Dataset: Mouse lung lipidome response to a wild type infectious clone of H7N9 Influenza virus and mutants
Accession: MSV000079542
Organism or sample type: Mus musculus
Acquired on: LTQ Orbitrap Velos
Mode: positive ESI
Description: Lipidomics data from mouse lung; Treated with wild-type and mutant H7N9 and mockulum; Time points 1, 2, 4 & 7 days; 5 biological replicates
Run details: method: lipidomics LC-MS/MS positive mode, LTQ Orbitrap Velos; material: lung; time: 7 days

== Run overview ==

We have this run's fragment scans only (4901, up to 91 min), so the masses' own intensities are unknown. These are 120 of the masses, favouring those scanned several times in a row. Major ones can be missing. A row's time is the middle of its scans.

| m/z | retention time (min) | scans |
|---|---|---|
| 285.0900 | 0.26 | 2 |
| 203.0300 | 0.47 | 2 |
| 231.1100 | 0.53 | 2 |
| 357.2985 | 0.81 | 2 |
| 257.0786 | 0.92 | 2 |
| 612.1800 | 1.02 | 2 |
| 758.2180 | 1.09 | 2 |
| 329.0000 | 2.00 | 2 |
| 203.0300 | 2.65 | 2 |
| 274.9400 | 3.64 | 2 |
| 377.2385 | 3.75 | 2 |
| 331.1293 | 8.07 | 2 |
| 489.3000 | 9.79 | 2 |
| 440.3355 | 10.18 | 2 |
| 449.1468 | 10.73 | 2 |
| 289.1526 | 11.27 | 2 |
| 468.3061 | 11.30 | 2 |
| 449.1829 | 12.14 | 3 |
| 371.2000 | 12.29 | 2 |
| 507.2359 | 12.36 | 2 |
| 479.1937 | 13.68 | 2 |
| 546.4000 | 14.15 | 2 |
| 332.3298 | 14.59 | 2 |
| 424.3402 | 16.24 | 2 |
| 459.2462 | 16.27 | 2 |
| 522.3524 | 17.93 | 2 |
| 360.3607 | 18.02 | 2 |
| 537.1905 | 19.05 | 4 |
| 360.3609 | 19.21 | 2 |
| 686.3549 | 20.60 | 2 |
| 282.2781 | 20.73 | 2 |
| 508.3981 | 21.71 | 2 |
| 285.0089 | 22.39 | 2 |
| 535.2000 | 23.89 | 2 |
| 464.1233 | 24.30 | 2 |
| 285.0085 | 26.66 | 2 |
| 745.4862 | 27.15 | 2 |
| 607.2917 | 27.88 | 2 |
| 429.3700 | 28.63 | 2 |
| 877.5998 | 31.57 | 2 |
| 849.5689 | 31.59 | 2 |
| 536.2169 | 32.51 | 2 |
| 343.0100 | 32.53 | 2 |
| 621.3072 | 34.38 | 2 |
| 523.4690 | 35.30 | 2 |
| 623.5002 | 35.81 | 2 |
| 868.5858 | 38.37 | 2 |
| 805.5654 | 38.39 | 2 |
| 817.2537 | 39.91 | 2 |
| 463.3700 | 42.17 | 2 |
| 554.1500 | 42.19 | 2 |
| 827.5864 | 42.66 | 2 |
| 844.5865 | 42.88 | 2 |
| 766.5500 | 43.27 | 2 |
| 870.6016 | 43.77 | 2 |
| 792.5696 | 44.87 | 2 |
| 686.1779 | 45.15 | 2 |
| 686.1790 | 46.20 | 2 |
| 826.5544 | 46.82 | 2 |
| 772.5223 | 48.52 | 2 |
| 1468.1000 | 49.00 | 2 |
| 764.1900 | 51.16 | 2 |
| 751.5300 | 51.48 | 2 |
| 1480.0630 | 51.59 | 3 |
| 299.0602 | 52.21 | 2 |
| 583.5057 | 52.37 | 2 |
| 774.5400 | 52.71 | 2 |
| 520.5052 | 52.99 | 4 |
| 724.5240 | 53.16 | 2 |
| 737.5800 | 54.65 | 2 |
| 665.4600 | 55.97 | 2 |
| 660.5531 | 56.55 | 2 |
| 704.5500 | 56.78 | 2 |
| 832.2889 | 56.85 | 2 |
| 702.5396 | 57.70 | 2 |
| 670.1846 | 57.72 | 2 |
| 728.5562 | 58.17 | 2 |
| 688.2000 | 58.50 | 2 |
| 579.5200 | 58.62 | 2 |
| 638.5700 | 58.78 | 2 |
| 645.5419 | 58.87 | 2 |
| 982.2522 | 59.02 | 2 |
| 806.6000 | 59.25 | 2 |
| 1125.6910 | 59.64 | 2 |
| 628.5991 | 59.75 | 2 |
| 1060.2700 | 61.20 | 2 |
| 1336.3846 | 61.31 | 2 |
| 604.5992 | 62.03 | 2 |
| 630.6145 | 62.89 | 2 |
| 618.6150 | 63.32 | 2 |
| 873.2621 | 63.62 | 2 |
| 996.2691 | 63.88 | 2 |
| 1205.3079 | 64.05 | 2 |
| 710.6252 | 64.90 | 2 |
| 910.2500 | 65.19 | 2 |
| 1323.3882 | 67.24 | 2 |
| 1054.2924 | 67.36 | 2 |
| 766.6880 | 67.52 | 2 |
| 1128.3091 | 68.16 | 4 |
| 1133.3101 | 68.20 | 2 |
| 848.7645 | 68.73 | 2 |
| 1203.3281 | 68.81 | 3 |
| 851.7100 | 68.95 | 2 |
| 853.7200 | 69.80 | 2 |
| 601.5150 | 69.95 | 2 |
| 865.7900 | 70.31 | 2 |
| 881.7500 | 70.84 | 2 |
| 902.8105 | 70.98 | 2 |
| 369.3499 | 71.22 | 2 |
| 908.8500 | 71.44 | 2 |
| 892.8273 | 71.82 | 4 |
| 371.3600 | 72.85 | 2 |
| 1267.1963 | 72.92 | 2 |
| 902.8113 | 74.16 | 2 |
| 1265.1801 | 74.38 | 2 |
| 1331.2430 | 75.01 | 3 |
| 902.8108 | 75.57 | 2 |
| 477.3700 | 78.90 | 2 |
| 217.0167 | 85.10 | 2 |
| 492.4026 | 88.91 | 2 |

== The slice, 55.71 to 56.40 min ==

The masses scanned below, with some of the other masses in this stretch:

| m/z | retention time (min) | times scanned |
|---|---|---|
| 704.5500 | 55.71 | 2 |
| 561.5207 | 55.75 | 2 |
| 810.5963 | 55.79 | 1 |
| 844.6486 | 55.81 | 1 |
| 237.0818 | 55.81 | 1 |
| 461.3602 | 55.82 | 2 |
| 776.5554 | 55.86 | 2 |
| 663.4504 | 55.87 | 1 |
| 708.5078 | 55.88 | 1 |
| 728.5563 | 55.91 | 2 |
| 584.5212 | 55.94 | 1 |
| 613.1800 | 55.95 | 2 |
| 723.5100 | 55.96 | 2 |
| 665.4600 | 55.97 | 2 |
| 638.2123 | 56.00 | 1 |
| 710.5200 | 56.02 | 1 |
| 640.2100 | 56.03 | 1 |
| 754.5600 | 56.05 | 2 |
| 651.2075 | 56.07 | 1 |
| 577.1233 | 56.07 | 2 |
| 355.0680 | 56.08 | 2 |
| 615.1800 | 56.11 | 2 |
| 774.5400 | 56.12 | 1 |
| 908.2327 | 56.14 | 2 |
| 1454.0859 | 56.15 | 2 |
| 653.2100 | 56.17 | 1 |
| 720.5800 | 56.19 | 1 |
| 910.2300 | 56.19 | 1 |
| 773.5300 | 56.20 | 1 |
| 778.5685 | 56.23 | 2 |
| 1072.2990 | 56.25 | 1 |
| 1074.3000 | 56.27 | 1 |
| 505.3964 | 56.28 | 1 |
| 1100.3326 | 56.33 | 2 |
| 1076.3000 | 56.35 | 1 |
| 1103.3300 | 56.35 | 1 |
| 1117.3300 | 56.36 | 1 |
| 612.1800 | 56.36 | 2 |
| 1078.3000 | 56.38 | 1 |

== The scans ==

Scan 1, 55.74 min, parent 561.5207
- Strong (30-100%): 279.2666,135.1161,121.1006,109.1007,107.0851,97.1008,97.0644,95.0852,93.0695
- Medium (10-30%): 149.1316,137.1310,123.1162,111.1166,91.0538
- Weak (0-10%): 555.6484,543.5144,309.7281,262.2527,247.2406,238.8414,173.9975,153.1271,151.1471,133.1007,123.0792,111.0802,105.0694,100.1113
Ion C37H69O3+, likely [M+H]+ of C37H68O3; structure open.
Peak formulas, by exact mass: 91.0538: C7H7+; 93.0695: C7H9+; 95.0852: C7H11+; 97.0644: C6H9O+; 97.1008: C7H13+; 105.0694: C8H9+; 107.0851: C8H11+; 109.1007: C8H13+; 111.0802: C7H11O+; 111.1166: C8H15+; 121.1006: C9H13+; 123.0792: C8H11O+; 123.1162: C9H15+; 133.1007: C10H13+; 135.1161: C10H15+; 137.1310: C10H17+; 149.1316: C11H17+; 151.1471: C11H19+; 153.1271: C10H17O+; 247.2406: C18H31+; 279.2666: C19H35O+

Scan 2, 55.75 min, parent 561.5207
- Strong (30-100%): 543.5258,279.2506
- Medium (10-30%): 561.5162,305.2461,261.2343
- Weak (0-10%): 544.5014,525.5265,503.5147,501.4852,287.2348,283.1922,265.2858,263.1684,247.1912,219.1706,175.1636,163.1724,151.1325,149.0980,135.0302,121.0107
Best ion formula, uncertain: C37H69O3+. This scan alone may not settle the call. Much of the strong signal is not assigned to this ion.

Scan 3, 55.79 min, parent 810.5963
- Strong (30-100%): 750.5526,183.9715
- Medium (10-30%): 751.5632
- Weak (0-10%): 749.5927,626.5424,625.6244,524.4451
Best ion formula, uncertain: C46H85NO8P+. Much of the strong signal is not assigned to this ion.

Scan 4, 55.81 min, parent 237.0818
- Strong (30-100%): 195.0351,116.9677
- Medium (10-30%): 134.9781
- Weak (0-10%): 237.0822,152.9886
Reads as inorganic or metal-containing ion.

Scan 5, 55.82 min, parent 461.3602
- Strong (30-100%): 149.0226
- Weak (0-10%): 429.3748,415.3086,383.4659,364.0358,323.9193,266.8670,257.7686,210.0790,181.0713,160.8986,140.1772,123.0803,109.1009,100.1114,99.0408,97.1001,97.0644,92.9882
Best ion formula, uncertain: C29H49O4+. Class: Benzene and substituted derivatives.
Peak formulas, by exact mass: 149.0226: C8H5O3+

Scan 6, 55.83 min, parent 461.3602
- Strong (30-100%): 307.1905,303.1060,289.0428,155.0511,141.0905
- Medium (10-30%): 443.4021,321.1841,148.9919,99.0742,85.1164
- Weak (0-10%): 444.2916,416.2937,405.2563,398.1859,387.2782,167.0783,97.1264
Best ion formula, uncertain: C29H49O4+. This scan alone may not settle the call. Much of the strong signal is not assigned to this ion.

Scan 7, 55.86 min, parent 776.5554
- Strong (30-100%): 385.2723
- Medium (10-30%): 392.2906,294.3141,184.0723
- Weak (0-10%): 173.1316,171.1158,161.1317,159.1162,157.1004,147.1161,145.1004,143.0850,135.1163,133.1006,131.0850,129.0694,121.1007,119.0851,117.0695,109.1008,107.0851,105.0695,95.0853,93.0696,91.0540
Composition C45H79NO7P+; not identified further. Class: Glycerophospholipids.
Peak formulas, by exact mass: 91.0540: C7H7+; 93.0696: C7H9+; 95.0853: C7H11+; 105.0695: C8H9+; 107.0851: C8H11+; 117.0695: C9H9+; 119.0851: C9H11+; 121.1007: C9H13+; 131.0850: C10H11+; 133.1006: C10H13+; 145.1004: C11H13+; 184.0723: C5H15NO4P+; 294.3141: C20H40N+; 385.2723: C25H37O3+; 392.2906: C20H43NO4P+

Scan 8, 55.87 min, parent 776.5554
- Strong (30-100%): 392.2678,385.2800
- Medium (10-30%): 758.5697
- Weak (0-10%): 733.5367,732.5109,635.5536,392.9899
Composition C45H79NO7P+; not identified further. Class: Glycerophospholipids. This scan alone may not settle the call.

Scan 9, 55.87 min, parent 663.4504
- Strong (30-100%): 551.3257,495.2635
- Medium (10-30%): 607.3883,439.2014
C42H63O4P, seen as [M+H]+. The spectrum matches Tris(2,4-di-tert-butylphenyl)phosphate, CC(C)(C)c1ccc(OP(=O)(Oc2ccc(C(C)(C)C)cc2C(C)(C)C)Oc2ccc(C(C)(C)C)cc2C(C)(C)C)c(C(C)(C)C)c1 (MSI level 2). Stereochemistry is not determined.
Peak formulas, by exact mass: 439.2014: C26H32O4P+; 495.2635: C30H40O4P+; 551.3257: C34H48O4P+; 607.3883: C38H56O4P+ loss of C4H8

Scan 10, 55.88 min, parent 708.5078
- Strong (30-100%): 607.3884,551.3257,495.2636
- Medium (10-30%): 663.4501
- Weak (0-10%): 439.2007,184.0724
Precursor loses C2H7N to 663.4501. Candidate ion formulas, none certain: C44H71NO4P+, score 0.11.

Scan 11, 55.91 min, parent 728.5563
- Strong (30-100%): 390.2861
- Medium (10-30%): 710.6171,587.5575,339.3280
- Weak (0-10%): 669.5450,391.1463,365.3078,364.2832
Best ion formula, uncertain: C41H79NO7P+.

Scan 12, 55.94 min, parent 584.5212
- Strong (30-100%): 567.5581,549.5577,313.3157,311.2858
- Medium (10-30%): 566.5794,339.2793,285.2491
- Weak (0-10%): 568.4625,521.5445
Best ion formula, uncertain: C35H70NO5+. Much of the strong signal is not assigned to this ion.

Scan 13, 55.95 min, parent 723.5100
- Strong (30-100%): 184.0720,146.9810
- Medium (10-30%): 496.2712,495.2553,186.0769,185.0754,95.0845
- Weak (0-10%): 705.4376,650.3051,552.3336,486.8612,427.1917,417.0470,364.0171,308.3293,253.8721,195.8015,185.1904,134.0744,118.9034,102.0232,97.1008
Small ions: 97.1008 C7H13+, 95.0845 C7H11+.

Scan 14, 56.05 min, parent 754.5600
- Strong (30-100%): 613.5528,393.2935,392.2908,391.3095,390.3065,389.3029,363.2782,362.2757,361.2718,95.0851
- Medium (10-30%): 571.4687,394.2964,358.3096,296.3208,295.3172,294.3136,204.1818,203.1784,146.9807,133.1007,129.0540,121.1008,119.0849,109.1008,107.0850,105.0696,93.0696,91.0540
Small ions: 133.1007 C10H13+, 129.0540 C6H9O3+, 121.1008 C9H13+, 119.0849 C9H11+, 109.1008 C8H13+, 107.0850 C8H11+, 105.0696 C8H9+, 95.0851 C7H11+, 93.0696 C7H9+, 91.0540 C7H7+.

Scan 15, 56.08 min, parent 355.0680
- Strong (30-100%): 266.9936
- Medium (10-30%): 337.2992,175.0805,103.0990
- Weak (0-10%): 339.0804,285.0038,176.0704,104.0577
Reads as siloxane background ion. This scan alone may not settle the call.

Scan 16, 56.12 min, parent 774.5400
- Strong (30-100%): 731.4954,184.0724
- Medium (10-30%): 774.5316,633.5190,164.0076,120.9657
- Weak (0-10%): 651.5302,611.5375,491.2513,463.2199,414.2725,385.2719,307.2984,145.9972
The ion is best explained as C45H77NO7P+.
Peak formulas, by exact mass: 184.0724: C5H15NO4P+; 307.2984: C21H39O+; 611.5375: C41H71O3+; 731.4954: C43H72O7P+ loss of C2H5N; 774.5316: C45H77NO7P+ precursor

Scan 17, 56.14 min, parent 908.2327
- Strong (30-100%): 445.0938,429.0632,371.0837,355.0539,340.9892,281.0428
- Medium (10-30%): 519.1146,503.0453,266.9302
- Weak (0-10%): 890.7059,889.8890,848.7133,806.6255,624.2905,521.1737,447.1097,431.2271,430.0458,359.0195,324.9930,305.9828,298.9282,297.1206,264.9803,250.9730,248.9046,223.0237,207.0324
Reads as siloxane background ion. This scan alone may not settle the call.

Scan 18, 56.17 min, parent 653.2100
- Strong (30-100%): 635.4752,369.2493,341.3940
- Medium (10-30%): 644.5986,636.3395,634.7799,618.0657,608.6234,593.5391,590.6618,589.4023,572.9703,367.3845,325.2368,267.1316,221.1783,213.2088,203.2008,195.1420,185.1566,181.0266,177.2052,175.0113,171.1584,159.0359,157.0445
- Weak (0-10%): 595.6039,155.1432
Small ions: 155.1432 C10H19O+.

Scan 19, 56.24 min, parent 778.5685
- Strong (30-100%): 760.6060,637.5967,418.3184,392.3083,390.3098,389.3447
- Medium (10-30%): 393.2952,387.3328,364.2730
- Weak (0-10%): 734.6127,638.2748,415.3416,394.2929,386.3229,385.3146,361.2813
Best ion formula, uncertain: C45H81NO7P+. This scan alone may not settle the call.

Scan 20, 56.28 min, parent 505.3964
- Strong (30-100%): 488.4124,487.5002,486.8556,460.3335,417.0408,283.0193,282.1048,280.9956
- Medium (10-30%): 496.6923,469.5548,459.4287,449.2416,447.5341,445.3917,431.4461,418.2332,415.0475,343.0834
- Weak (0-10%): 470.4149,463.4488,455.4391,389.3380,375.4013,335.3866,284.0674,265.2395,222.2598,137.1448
Composition C30H53N2O4+; not identified further. This scan alone may not settle the call. Much of the strong signal is not assigned to this ion.

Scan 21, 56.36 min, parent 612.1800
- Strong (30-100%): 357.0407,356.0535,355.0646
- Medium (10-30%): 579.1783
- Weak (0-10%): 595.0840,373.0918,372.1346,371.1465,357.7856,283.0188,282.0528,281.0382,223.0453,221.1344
Reads as siloxane background ion. This scan alone may not settle the call.

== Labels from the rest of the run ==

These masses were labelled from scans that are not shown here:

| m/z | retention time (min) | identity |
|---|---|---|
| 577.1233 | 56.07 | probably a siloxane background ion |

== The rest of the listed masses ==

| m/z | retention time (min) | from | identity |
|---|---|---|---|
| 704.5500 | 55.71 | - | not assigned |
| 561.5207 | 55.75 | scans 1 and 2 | probably C37H68O3 [M+H]+ |
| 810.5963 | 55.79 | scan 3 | tentatively C46H85NO8P+ (the spectrum may be mixed) |
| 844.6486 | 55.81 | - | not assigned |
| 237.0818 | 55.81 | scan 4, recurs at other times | probably an inorganic or metal-containing ion (perhaps background, or a peak's tail) |
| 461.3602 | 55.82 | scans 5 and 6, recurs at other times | tentatively C29H49O4+ (perhaps background, or a peak's tail) |
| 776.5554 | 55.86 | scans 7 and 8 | C45H79NO7P+ |
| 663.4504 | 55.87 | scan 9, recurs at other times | putatively Tris(2,4-di-tert-butylphenyl)phosphate, C42H63O4P [M+H]+, usually a lab contaminant (perhaps background, or a peak's tail) |
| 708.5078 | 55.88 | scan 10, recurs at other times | not assigned (perhaps background, or a peak's tail) |
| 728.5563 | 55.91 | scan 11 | tentatively C41H79NO7P+ |
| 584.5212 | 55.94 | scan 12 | tentatively C35H70NO5+ (the spectrum may be mixed) |
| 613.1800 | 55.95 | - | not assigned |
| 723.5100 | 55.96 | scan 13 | not assigned |
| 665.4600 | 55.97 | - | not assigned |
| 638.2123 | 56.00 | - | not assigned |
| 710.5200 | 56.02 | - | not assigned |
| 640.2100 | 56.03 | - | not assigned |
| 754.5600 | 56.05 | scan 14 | not assigned |
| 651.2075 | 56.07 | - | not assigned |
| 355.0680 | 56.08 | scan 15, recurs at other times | probably a siloxane background ion (perhaps background, or a peak's tail) |
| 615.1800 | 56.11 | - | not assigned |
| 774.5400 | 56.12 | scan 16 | C45H77NO7P+ |
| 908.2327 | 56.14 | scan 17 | probably a siloxane background ion |
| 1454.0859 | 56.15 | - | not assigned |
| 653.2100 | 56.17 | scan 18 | not assigned |
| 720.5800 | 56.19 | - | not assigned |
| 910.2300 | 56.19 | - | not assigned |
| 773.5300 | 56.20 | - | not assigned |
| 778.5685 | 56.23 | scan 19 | tentatively C45H81NO7P+ |
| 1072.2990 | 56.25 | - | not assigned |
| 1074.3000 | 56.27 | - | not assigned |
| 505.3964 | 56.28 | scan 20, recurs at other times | probably C30H53N2O4+ (the spectrum may be mixed) (perhaps background, or a peak's tail) |
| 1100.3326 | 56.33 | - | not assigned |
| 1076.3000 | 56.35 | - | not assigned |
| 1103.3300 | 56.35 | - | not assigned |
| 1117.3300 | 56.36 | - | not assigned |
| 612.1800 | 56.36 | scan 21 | probably a siloxane background ion |
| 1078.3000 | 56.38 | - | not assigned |